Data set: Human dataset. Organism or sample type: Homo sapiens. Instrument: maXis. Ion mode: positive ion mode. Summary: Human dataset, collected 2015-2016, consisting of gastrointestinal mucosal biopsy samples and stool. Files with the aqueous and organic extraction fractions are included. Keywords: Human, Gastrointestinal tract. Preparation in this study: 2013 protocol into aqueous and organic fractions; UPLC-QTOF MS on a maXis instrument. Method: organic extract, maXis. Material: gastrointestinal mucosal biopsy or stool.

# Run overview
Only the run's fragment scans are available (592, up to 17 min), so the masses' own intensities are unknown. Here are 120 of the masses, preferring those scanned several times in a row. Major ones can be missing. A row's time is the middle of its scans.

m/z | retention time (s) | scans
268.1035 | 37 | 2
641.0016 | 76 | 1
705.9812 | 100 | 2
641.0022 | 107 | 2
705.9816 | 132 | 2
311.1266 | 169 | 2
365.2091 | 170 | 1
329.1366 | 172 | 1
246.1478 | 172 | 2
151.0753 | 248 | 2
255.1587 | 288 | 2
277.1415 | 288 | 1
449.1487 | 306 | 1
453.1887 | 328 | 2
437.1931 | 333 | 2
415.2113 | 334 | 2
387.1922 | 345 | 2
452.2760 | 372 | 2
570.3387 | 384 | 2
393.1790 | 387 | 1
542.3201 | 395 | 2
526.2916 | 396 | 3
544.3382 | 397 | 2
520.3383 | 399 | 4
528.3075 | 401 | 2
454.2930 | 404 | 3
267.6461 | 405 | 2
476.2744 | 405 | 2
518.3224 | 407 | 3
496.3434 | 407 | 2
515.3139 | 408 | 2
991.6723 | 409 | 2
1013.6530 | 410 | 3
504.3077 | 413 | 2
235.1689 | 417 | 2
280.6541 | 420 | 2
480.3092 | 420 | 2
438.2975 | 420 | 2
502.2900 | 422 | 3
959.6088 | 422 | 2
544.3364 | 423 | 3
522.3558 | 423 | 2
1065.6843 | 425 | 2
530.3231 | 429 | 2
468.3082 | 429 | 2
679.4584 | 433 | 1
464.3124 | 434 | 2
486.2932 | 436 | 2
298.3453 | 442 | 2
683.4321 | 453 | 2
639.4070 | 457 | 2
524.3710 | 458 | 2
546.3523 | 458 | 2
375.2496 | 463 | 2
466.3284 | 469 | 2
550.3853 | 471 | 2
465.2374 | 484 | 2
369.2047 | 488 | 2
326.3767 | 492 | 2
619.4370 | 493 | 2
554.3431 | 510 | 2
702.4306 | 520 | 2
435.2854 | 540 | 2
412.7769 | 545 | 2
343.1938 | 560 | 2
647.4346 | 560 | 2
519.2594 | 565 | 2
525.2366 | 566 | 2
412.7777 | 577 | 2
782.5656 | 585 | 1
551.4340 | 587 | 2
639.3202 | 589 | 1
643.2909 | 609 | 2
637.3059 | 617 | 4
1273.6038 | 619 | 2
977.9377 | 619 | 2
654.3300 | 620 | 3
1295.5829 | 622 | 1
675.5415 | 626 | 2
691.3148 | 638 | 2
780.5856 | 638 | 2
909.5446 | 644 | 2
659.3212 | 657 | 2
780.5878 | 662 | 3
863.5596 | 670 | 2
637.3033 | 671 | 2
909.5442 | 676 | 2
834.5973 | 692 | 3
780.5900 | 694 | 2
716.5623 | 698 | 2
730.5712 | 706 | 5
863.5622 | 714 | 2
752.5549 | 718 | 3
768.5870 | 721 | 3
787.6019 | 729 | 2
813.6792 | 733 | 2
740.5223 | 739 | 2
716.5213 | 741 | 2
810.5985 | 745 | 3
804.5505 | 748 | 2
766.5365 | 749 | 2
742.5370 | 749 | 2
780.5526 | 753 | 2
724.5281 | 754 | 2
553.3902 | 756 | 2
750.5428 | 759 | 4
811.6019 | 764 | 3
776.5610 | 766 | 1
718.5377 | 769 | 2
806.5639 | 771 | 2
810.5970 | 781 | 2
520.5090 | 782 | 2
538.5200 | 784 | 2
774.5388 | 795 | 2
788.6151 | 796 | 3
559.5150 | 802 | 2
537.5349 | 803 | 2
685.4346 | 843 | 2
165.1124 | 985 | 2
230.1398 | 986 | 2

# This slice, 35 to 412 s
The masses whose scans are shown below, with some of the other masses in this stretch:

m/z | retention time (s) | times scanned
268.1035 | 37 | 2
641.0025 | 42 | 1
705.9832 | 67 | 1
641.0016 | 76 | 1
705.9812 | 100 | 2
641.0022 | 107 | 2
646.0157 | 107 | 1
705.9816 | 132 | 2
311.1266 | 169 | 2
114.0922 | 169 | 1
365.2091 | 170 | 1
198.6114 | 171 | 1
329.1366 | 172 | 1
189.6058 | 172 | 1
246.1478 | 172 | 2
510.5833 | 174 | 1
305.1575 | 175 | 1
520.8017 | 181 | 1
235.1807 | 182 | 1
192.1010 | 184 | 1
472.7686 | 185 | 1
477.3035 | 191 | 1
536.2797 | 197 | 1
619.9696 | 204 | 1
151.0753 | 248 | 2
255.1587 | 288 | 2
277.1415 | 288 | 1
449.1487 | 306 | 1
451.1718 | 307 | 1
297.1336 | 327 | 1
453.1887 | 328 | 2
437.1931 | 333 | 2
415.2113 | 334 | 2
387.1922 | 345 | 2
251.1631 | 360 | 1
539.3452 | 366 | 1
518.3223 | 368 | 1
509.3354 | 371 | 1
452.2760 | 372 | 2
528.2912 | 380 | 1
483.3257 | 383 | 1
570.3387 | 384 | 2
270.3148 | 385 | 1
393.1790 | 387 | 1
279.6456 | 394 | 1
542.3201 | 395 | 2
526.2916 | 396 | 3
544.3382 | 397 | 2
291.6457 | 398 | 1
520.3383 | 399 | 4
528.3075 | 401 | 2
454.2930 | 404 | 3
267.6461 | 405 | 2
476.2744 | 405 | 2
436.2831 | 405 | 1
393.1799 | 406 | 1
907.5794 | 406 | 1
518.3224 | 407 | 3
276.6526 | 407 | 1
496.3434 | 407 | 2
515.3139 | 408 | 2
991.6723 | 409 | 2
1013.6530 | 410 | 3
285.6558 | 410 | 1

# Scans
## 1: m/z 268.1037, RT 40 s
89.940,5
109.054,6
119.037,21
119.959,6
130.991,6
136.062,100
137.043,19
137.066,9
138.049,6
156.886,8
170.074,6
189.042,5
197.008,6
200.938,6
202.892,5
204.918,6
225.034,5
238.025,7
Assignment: Ion C10H14N5O4+, likely [M+H]+ of C10H13N5O4; structure open.
Chance of each structure for C10H13N5O4 [M+H]+: Adenosine, Nc1ncnc2c1ncn2C1OC(CO)C(O)C1O (0.10); 2-(hydroxymethyl)-5-(2-imino-1H-purin-9-yl)oxolane-3,4-diol, N=c1nc2c(c[nH]1)ncn2C1OC(CO)C(O)C1O (0.05); not listed (0.85)
Peak assignments: 136.062: C5H6N5+ (C5H8O4 lost)

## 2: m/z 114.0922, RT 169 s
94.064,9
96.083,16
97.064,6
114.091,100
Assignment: The ion is C6H12NO+.

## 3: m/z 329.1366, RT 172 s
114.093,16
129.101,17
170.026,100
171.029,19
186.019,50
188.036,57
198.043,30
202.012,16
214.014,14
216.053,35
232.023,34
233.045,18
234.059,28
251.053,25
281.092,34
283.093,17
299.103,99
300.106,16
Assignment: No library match. Formula: undetermined.

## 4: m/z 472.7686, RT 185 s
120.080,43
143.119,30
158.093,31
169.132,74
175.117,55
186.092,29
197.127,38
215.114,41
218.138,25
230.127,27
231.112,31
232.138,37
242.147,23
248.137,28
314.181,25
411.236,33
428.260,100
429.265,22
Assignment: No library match. Formula: undetermined. By mass alone: 120.080 C8H10N+. Often a marker: 120.080 (phenylalanine immonium); isomers are possible.

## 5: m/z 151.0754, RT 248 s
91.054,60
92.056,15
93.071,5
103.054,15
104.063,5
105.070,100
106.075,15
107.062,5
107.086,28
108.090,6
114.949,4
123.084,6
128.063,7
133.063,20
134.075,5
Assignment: Ion C9H11O2+, likely [M+H]+ of C9H10O2; structure open.
Chance of each structure for C9H10O2 [M+H]+: 3,5-dimethylbenzoic acid, Cc1cc(C)cc(C(=O)O)c1 (0.12); 3,4-Dimethylbenzoic acid, Cc1ccc(C(=O)O)cc1C (0.05); 2,4-dimethylbenzoic acid, Cc1ccc(C(=O)O)c(C)c1 (0.04); not listed (0.79)
Peak assignments: 107.086: C8H11+ (CO2 lost); 105.070: C8H9+ (CH2O2 lost); 103.054: C8H7+ (CH4O2 lost); 91.054: C7H7+ (C2H4O2 lost)

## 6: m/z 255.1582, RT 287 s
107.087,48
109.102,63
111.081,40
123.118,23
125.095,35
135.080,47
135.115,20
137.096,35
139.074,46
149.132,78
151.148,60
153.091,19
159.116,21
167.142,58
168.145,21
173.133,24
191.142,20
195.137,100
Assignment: Ion C14H23O4+, likely [M+H]+ of C14H22O4; structure open.
Peak assignments: 195.137: C12H19O2+ (C2H4O2 lost); 191.142: C13H19O+ (CH2O2 + H2O lost); 173.133: C13H17+; 167.142: C11H19O+ (C3H4O3 lost); 159.116: C12H15+; 153.091: C9H13O2+ (C5H10O2 lost); 151.148: C11H19+ (C3H4O4 lost); 149.132: C11H17+ (C3H6O4 lost); 139.074: C8H11O2+ (C6H12O2 lost); 137.096: C9H13O+ (C5H10O3 lost); 135.080: C9H11O+ (C5H12O3 lost); 125.095: C8H13O+ (C6H10O3 lost); 123.118: C9H15+ (C5H8O4 lost); 111.081: C7H11O+ (C7H12O3 lost); 109.102: C8H13+ (C6H10O4 lost); 107.087: C8H11+ (C6H12O4 lost)

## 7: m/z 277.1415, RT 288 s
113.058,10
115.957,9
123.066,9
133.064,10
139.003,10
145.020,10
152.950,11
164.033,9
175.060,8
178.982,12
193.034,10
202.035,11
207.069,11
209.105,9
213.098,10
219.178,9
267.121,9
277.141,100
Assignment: Elutes with scan 6, and together they fit one molecule, C14H22O4, as [M+H]+ there and [M+Na]+ here. So this ion is probably C14H22NaO4+.

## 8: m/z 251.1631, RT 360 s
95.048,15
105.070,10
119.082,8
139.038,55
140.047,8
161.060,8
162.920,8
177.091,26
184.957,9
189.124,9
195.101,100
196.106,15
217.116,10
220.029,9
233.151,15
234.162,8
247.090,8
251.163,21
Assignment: Ion C15H23O3+, likely [M+H]+ of C15H22O3; structure open.
Peak assignments: 251.163: C15H23O3+ precursor; 195.101: C11H15O3+ (C4H8 lost); 177.091: C11H13O2+ (C4H10O lost); 139.038: C7H7O3+ (C8H16 lost); 105.070: C8H9+ (C7H14O3 lost); 95.048: C6H7O+ (C9H16O2 lost)

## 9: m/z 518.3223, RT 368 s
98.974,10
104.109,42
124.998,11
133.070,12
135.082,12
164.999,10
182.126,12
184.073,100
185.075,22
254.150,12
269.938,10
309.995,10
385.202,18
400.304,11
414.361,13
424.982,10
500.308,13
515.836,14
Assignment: A weak lead: LPC 18:3, C26H48NO7P, [M+H]+.
Peak assignments: 414.361: C24H48NO4+ (C2HO3P lost); 254.150: C10H25NO4P+; 135.082: C9H11O+

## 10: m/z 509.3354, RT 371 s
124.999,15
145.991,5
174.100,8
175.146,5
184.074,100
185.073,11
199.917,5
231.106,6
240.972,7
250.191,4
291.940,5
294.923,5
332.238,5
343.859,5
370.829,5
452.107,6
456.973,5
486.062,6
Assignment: Ion formula probably C24H50N2O7P+.

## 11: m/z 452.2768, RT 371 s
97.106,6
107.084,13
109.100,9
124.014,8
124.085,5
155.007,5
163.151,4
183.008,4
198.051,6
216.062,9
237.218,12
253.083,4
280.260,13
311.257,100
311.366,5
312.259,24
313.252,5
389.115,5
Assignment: lysophosphatidylethanolamine; LPE 16:1; C21H42NO7P; [M+H]+. The chain is known only by its carbons and double bonds.
Peak assignments: 311.257: C19H35O3+ (C2H8NO4P lost); 253.083: C9H18O6P+ (C12H25NO lost); 216.062: C5H15NO6P+; 124.014: C2H7NO3P+; 109.100: C8H13+; 107.084: C8H11+

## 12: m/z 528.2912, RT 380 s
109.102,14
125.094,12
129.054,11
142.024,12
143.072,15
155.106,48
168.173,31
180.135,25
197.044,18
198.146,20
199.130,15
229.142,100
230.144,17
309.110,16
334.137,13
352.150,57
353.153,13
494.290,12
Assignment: Ion formula probably C23H47NO10P+.
Peak assignments: 352.150: C14H27NO7P+ (C9H20O3 lost); 309.110: C12H22O7P+; 229.142: C12H21O4+; 197.044: C9H9O5+; 155.106: C9H15O2+; 143.072: C7H11O3+; 129.054: C6H9O3+; 109.102: C8H13+

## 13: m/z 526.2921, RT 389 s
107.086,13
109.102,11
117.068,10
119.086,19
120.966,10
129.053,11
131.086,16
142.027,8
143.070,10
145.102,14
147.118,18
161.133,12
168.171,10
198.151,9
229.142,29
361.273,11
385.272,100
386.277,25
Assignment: LPE 22:6, C27H44NO7P, [M+H]+; lysophosphatidylethanolamine by its class-specific fragments.
Peak assignments: 361.273: C23H37O3+ (C4H8NO4P lost); 229.142: C12H21O4+; 161.133: C12H17+; 147.118: C11H15+; 145.102: C11H13+; 143.070: C7H11O3+; 142.027: C2H9NO4P+; 131.086: C10H11+; 119.086: C9H11+; 109.102: C8H13+; 107.086: C8H11+

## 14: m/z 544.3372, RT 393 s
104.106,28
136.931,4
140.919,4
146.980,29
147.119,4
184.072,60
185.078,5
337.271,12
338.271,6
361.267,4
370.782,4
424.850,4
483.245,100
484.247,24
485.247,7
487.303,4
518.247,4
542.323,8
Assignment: Ion C28H51NO7P+, likely [M+H]+ of C28H50NO7P; structure open.

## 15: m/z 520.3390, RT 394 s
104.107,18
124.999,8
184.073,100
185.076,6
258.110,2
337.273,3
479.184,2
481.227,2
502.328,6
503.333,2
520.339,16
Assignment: Fragments are those of a lysophosphatidylcholine. Mass fits LPC 18:2, C26H50NO7P, as [M+H]+.
Peak assignments: 520.339: C26H51NO7P+ precursor; 502.328: C26H49NO6P+ (H2O lost); 124.999: C2H6O4P+; 104.107: C5H14NO+

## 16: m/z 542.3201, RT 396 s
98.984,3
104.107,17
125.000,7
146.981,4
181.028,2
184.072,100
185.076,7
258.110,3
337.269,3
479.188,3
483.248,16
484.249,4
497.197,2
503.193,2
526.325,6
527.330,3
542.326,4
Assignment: Comes out with scan 15, and the two masses fit one molecule, C26H50NO7P, as [M+H]+ there and [M+Na]+ here. So this ion is probably C26H50NNaO7P+.
Peak assignments: 542.326: C26H50NNaO7P+ precursor; 483.248: C23H41NaO7P+ (C3H9N lost); 104.107: C5H14NO+

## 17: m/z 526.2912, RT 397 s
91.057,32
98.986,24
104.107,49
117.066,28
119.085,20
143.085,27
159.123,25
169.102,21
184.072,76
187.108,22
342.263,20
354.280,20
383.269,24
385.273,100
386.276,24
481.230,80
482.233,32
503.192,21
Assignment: Ion formula probably C27H45NO7P+.

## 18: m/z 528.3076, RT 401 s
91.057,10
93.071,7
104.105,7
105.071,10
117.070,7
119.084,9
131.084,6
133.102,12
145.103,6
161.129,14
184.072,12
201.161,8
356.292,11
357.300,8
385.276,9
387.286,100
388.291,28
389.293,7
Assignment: The ion is C27H47NO7P+. Likely class: Glycerophospholipids.
Peak assignments: 387.286: C25H39O3+ (C2H8NO4P lost); 385.276: C25H37O3+; 357.300: C21H41O4+ (C6H6NO3P lost); 133.102: C10H13+; 117.070: C9H9+; 105.071: C8H9+

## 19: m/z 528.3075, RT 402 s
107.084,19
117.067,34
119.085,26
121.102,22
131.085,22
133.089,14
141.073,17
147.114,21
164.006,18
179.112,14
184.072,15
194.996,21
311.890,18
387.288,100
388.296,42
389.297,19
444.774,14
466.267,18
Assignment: Ion formula probably C27H47NO7P+. Likely class: Glycerophospholipids.
Peak assignments: 388.296: C21H43NO3P+ (C6H4O4 lost); 387.288: C25H39O3+ (C2H8NO4P lost); 131.085: C10H11+; 121.102: C9H13+; 119.085: C9H11+

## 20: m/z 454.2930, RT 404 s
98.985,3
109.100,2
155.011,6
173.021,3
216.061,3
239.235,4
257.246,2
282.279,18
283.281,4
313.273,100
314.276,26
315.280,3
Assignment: [M+H]+ of LPE 16:0, C21H44NO7P (rule-based lipid annotation).
Peak assignments: 313.273: C19H37O3+ (C2H8NO4P lost); 282.279: C18H36NO+ (C3H9O6P lost); 239.235: C16H31O+; 155.011: C3H8O5P+

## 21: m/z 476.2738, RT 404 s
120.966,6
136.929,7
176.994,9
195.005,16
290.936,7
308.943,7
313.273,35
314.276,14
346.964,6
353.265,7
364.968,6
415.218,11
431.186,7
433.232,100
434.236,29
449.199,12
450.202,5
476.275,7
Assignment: Elutes with scan 20, and the two masses fit one molecule, C21H44NO7P, as [M+H]+ there and [M+Na]+ here. Likely the lipid LPE 16:0 (C21H44NO7P, [M+Na]+).
Peak assignments: 476.275: C21H44NNaO7P+ precursor; 433.232: C19H39NaO7P+ (C2H5N lost); 353.265: C19H38NaO4+ (C2H6NO3P lost); 313.273: C19H37O3+ (C2H7NNaO4P lost)

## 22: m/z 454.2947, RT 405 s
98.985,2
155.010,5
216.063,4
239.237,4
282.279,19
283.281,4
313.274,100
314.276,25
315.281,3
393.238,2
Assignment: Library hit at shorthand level: LPE 16:0 | C21H44NO7P | [M+H]+.
Peak assignments: 393.238: C19H38O6P+ (C2H7NO lost); 313.274: C19H37O3+ (C2H8NO4P lost); 282.279: C18H36NO+ (C3H9O6P lost); 239.237: C16H31O+; 216.063: C5H15NO6P+; 155.010: C3H8O5P+

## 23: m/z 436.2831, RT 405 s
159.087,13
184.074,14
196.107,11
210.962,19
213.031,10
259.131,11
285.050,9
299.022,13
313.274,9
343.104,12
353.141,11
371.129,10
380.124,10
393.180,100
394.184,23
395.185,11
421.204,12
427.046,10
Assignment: Ion formula probably C21H43NO6P+. Another ion of the same compound would help confirm this. Some main peaks are unassigned, so the spectrum may be mixed.

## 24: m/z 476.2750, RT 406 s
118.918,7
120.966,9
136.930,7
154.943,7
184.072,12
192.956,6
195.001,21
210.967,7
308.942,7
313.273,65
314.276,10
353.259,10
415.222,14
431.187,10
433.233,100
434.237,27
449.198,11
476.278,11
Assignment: Comes out with scan 20, and the two masses fit one molecule, C21H44NO7P, as [M+H]+ there and [M+Na]+ here. [M+Na]+ of C21H44NO7P. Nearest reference: LPE 16:0; the fit is partial.
Peak assignments: 476.278: C21H44NNaO7P+ precursor; 433.233: C19H39NaO7P+ (C2H5N lost); 415.222: C19H37NaO6P+ (C2H7NO lost); 313.273: C19H37O3+ (C2H7NNaO4P lost)

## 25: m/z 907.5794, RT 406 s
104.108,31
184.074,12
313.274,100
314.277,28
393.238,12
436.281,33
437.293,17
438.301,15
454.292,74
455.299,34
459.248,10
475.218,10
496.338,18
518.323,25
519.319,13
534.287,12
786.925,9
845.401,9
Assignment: Comes out with scan 20, and together they fit one molecule, C21H44NO7P, as [M+H]+ there and [2M+H]+ here. That would make the ion C42H89N2O14P2+.
Peak assignments: 313.274: C19H37O3+; 104.108: C5H14NO+

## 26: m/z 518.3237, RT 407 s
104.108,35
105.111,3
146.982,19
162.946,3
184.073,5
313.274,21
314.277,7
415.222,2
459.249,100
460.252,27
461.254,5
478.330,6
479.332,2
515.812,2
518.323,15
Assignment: Lipid LPC 16:0 (C24H50NO7P, [M+Na]+); chains and positions are not fixed.
Peak assignments: 518.323: C24H50NNaO7P+ precursor; 459.249: C21H41NaO7P+ (C3H9N lost); 313.274: C19H37O3+; 146.982: C2H5NaO4P+; 104.108: C5H14NO+

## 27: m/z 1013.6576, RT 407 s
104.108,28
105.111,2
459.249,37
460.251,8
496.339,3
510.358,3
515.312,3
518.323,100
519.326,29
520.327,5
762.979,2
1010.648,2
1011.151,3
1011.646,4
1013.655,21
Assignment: Comes out with scan 26, and the two masses fit one molecule, C24H50NO7P, as [M+Na]+ there and [2M+Na]+ here. That would make the ion C48H100N2NaO14P2+.
Peak assignments: 1013.655: C48H100N2NaO14P2+ precursor; 104.108: C5H14NO+

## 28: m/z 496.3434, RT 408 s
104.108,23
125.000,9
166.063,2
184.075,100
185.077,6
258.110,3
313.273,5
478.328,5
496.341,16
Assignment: Elutes with scan 26, and the two masses fit one molecule, C24H50NO7P, as [M+Na]+ there and [M+H]+ here. So this ion is probably C24H51NO7P+.
Peak assignments: 496.341: C24H51NO7P+ precursor; 478.328: C24H49NO6P+ (H2O lost); 313.273: C19H37O3+ (C5H14NO4P lost); 125.000: C2H6O4P+; 104.108: C5H14NO+

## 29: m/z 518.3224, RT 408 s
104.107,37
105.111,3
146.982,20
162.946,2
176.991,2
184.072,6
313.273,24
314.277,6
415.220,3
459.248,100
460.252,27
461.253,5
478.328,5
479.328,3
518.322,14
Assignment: Lipid LPC 16:0 (C24H50NO7P, [M+Na]+); chains and positions are not fixed.
Peak assignments: 459.248: C21H41NaO7P+ (C3H9N lost); 313.273: C19H37O3+; 146.982: C2H5NaO4P+; 104.107: C5H14NO+

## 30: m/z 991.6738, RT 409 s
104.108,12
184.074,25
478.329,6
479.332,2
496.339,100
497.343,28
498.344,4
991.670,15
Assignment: Elutes with scan 26, and the two masses fit one molecule, C24H50NO7P, as [M+Na]+ there and [2M+H]+ here. That would make the ion C48H101N2O14P2+.
Peak assignments: 991.670: C48H101N2O14P2+ precursor; 104.108: C5H14NO+

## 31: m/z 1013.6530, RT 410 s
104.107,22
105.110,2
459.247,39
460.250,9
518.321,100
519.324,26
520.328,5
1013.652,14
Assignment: Appears at about the same time as scan 26, and together they fit one molecule, C24H50NO7P, as [M+Na]+ there and [2M+Na]+ here. The ion is then C48H100N2NaO14P2+.
Peak assignments: 1013.652: C48H100N2NaO14P2+ precursor; 104.107: C5H14NO+

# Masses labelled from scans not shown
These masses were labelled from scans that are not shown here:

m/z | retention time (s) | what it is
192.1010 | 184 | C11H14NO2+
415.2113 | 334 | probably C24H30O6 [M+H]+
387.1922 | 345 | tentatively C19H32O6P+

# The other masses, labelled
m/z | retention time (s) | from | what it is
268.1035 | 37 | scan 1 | probably C10H13N5O4 [M+H]+
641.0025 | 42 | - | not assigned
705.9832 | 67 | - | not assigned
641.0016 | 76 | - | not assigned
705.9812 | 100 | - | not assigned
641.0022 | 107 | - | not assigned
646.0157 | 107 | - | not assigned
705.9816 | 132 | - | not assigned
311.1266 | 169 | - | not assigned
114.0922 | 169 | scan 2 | probably C6H12NO+
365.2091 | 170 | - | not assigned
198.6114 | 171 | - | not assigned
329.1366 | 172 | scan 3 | not assigned
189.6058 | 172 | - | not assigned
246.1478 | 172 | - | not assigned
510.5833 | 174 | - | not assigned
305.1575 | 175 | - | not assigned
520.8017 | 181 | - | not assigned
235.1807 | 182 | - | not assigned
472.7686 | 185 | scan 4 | not assigned
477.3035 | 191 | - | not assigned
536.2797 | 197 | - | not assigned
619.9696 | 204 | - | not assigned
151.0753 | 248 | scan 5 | probably C9H10O2 [M+H]+
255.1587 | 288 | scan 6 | probably C14H22O4 [M+H]+
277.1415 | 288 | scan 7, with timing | probably [M+Na]+ of the molecule that gives 255.1587 (C14H22O4)
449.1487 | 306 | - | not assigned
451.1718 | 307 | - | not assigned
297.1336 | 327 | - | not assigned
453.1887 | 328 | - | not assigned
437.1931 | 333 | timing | probably [M+Na]+ of the molecule that gives 415.2113 (C24H30O6)
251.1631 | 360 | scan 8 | probably C15H22O3 [M+H]+
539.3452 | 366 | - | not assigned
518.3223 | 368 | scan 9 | tentatively LPC 18:3, C26H48NO7P [M+H]+
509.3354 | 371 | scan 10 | tentatively C24H50N2O7P+
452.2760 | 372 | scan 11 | LPE 16:1, C21H42NO7P [M+H]+
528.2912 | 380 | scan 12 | tentatively C23H47NO10P+
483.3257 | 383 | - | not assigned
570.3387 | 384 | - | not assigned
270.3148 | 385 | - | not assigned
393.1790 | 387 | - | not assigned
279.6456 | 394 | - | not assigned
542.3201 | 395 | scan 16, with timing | probably [M+Na]+ of the molecule that gives 520.3383 (LPC 18:2)
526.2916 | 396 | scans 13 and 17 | LPE 22:6, C27H44NO7P [M+H]+
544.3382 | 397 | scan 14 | probably C28H50NO7P [M+H]+
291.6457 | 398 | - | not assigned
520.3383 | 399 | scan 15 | LPC 18:2, C26H50NO7P [M+H]+
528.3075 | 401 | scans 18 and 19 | C27H47NO7P+
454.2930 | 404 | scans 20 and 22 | LPE 16:0, C21H44NO7P [M+H]+
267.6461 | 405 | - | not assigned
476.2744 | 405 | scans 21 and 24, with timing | probably [M+Na]+ of the molecule that gives 454.2930 (LPE 16:0)
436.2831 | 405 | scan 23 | tentatively C21H43NO6P+ (the spectrum may be mixed)
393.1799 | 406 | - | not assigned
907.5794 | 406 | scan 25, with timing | probably [2M+H]+ of the molecule that gives 454.2930 (LPE 16:0)
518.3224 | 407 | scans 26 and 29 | LPC 16:0, C24H50NO7P [M+Na]+
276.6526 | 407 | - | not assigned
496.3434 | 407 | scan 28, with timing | probably [M+H]+ of the molecule that gives 518.3224 (LPC 16:0)
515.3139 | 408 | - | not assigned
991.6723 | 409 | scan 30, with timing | probably [2M+H]+ of the molecule that gives 518.3224 (LPC 16:0)
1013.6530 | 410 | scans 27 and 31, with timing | probably [2M+Na]+ of the molecule that gives 518.3224 (LPC 16:0)
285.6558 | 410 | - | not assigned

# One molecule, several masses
- At 288 s, 2 masses probably come from one molecule, C14H22O4: 255.1587 [M+H]+ and 277.1415 [M+Na]+.
- At 334 s, 2 masses probably come from one molecule, C24H30O6: 415.2113 [M+H]+ and 437.1931 [M+Na]+.
- At 399 s, 2 masses probably come from one molecule, LPC 18:2 (C26H50NO7P): 520.3383 [M+H]+ and 542.3201 [M+Na]+.
- At 404 s, 3 masses probably come from one molecule, LPE 16:0 (C21H44NO7P): 454.2930 [M+H]+, 476.2744 [M+Na]+ and 907.5794 [2M+H]+.
- At 407 s, 4 masses probably come from one molecule, LPC 16:0 (C24H50NO7P): 518.3224 [M+Na]+, 496.3434 [M+H]+, 991.6723 [2M+H]+ and 1013.6530 [2M+Na]+.